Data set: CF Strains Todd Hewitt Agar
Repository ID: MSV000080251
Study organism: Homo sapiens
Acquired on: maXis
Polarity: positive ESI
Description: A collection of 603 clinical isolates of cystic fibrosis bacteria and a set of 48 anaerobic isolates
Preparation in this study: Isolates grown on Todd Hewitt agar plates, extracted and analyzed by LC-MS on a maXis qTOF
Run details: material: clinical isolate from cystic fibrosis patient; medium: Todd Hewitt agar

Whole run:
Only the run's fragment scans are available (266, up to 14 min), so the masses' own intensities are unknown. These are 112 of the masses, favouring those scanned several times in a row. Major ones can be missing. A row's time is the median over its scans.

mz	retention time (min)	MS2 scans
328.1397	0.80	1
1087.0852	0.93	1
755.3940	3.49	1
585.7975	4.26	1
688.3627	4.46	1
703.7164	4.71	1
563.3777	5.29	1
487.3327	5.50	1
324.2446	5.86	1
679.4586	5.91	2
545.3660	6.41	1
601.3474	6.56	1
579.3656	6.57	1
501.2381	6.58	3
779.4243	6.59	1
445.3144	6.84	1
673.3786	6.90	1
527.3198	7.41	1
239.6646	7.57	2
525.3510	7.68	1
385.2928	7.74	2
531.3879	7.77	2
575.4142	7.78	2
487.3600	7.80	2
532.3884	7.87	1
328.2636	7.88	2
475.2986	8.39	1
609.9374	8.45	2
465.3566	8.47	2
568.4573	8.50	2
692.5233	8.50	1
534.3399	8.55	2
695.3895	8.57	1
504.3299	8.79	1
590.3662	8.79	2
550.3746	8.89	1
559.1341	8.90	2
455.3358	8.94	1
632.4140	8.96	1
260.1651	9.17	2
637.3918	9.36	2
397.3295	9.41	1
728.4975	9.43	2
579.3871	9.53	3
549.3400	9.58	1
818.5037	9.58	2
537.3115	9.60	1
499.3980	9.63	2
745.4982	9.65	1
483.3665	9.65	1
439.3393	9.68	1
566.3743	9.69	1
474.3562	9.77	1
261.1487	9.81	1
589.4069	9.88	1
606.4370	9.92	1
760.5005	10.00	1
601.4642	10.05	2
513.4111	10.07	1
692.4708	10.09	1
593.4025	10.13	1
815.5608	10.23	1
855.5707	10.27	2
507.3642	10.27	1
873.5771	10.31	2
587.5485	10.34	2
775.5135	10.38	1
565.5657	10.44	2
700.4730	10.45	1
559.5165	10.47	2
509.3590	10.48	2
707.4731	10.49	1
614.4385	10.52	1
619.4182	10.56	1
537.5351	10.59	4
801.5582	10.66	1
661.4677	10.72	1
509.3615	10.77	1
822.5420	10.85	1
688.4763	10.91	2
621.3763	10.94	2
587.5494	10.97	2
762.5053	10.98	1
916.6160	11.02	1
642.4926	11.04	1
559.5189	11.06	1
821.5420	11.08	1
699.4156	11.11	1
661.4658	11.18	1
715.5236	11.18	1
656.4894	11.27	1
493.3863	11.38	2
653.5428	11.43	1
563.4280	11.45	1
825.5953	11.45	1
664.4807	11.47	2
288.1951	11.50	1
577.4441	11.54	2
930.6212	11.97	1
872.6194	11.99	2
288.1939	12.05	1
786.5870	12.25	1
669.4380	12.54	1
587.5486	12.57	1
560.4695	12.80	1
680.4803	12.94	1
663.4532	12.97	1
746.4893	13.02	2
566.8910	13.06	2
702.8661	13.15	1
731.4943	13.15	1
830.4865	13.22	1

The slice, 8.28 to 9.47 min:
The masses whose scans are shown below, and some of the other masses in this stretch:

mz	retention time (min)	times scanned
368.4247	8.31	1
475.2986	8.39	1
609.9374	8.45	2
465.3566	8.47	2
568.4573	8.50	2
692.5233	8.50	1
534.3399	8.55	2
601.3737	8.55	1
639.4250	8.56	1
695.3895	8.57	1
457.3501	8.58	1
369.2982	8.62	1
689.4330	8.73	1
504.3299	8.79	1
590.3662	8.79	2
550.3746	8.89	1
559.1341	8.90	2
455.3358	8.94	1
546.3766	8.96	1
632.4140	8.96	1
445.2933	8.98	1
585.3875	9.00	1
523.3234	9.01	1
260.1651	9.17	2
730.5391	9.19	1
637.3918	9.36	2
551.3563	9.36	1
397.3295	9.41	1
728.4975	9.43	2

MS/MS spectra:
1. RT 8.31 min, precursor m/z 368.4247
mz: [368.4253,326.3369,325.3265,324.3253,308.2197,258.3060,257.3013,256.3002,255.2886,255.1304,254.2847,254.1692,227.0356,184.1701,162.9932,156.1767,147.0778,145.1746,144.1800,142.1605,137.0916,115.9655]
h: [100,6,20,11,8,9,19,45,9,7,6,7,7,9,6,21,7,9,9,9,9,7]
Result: C25H54N+; most likely C25H54N as [M]+. No structure assigned.

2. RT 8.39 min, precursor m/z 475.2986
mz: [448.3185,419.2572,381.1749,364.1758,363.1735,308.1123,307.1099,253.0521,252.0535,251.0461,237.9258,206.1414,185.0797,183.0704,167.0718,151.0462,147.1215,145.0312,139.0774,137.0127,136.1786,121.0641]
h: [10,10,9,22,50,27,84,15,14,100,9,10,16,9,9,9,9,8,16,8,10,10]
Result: Tentative composition C28H44O4P+. A better scan would help confirm this.
Candidates for C28H43O4P [M+H]+, with the chance of each: CC(C)(C)CC(C)(C)c1ccc(OP(=O)(O)Oc2ccc(C(C)(C)CC(C)(C)C)cc2)cc1, p=0.17; bis(4-tert-butylphenyl) 2-ethylhexyl phosphate, CCCCC(CC)COP(=O)(Oc1ccc(C(C)(C)C)cc1)Oc1ccc(C(C)(C)C)cc1, p=0.13; not listed, p=0.70
Assigned peaks: 121.0641 C8H9O+; 251.0461 C12H12O4P+; 307.1099 C16H20O4P+; 363.1735 C20H28O4P+

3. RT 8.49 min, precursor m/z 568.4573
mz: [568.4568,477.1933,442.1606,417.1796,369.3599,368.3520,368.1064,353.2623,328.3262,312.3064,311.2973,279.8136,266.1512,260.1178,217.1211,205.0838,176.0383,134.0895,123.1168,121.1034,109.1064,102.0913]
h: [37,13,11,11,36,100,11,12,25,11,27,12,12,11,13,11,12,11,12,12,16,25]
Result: Tentative composition C33H62NO6+.
Assigned peaks: 102.0913 C5H12NO+; 123.1168 C9H15+; 205.0838 C12H13O3+; 217.1211 C14H17O2+; 266.1512 C18H20NO+; 368.3520 C23H46NO2+; 568.4568 C33H62NO6+ precursor

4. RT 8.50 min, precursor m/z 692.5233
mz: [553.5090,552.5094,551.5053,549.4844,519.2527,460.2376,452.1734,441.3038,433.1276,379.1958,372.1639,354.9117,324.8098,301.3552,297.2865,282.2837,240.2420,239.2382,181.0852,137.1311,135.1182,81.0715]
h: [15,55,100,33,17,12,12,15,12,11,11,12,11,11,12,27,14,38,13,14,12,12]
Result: [M+H]+ of PE 32:0, C37H74NO8P (rule-based lipid annotation).
Assigned peaks: 137.1311 C10H17+; 181.0852 C10H13O3+; 239.2382 C16H31O+; 549.4844 C35H65O4+; 551.5053 C35H67O4+

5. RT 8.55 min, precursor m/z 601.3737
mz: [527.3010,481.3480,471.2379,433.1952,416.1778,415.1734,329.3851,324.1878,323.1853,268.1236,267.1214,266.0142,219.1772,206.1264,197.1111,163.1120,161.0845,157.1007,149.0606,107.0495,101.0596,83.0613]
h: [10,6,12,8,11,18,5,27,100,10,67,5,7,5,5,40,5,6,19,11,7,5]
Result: C35H53O8+; most likely C35H52O8 as [M+H]+. No structure assigned. Class: Benzene and substituted derivatives.
Candidates for C35H52O8 [M+H]+, with the chance of each: CC(C)(C)c1cc(CCC(=O)OCC(CO)(CO)COC(=O)CCc2cc(C(C)(C)C)c(O)c(C(C)(C)C)c2)ccc1O (in silico), p=0.12; not listed, p=0.88
Assigned peaks: 101.0596 C5H9O2+; 107.0495 C7H7O+; 157.1007 C12H13+; 163.1120 C11H15O+; 267.1214 C14H19O5+; 323.1853 C18H27O5+; 415.1734 C23H27O7+; 471.2379 C27H35O7+; 481.3480 C28H49O6+; 527.3010 C31H43O7+ (loss of C4H10O)

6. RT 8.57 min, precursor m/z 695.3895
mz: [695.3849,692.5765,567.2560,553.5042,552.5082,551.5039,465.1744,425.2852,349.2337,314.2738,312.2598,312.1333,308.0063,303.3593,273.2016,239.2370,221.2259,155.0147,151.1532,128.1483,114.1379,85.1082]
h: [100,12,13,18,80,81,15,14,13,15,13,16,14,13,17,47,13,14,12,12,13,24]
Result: No confident formula. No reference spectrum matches.

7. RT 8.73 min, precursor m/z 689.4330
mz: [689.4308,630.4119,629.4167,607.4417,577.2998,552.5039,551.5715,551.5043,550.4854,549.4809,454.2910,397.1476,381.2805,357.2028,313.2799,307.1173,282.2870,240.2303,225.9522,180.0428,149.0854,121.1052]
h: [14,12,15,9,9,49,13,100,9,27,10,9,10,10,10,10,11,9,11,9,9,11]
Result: Tentative composition C34H57N8O7+. The call may need more than this one scan. Much of the strong signal is not assigned to this ion.

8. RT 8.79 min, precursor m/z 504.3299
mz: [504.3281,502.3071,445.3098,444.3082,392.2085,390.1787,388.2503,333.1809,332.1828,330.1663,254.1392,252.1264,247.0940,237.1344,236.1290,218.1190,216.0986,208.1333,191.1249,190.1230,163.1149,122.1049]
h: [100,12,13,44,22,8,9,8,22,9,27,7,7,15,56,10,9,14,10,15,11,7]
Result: Neutral losses: C2H4O2 to 444.3082. No confident formula. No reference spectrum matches.

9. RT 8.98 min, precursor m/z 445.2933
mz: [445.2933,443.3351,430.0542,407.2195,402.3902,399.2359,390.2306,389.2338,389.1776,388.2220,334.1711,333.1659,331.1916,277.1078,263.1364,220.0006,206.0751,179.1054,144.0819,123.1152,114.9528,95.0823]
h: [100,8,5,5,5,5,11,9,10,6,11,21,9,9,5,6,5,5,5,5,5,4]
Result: Tentative composition C25H42NaO5+. This ion alone may not settle the call.

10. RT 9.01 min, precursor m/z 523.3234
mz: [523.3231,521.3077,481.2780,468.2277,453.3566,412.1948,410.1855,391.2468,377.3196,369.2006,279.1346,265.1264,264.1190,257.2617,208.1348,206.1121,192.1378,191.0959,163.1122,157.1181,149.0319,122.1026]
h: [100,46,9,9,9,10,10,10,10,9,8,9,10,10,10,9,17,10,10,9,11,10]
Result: Neutral losses: C3H6 to 481.2780. By mass alone: 163.1122 C11H15O+. No confident formula. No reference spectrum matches.

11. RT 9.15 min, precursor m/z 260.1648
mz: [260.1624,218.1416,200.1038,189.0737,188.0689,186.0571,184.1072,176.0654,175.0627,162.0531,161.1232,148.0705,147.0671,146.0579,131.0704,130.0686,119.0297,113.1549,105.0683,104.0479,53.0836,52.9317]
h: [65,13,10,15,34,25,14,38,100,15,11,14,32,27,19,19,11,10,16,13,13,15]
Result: C16H22NO2+; most likely C16H21NO2 as [M+H]+. No structure assigned.

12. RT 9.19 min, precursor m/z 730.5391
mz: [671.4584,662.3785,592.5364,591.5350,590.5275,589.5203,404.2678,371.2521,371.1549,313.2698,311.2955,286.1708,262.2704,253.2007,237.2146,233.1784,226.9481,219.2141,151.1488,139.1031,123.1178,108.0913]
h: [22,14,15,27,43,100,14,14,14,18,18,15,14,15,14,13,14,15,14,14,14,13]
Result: Tentative composition C40H77NO8P+.

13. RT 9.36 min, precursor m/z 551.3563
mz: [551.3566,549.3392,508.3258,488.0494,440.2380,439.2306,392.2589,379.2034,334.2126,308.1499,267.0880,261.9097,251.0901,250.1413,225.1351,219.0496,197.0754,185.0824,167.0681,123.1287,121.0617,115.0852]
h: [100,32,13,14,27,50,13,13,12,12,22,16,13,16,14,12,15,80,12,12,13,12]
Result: Tentative composition C29H52NaO8+. A better scan would help confirm this.

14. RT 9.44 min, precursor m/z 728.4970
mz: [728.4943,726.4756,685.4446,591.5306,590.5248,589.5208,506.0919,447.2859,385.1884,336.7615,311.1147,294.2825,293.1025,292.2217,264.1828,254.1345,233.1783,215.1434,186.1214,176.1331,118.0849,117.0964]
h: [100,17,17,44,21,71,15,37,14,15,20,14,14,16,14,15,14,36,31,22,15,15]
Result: By mass alone: 118.0849 C5H12NO2+. No confident formula. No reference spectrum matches.

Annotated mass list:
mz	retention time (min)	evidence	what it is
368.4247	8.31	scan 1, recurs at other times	probably C25H54N [M]+ (perhaps background, or a peak's tail)
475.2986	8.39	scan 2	tentatively C28H44O4P+
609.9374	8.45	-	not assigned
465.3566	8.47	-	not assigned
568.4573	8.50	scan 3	tentatively C33H62NO6+
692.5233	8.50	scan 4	PE 32:0, C37H74NO8P [M+H]+
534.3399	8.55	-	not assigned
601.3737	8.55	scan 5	probably C35H52O8 [M+H]+
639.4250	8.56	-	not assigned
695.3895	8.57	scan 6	not assigned
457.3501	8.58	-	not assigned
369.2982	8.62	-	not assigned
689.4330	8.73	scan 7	tentatively C34H57N8O7+ (the spectrum may be mixed)
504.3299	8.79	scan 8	not assigned
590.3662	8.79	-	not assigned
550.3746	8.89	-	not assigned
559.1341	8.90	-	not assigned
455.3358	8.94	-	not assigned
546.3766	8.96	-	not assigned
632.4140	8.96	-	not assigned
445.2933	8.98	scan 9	tentatively C25H42NaO5+
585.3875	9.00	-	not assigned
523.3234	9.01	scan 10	not assigned
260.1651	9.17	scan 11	probably C16H21NO2 [M+H]+
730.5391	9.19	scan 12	tentatively C40H77NO8P+
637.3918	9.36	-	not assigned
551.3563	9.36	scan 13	tentatively C29H52NaO8+
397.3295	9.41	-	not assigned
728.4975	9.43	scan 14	not assigned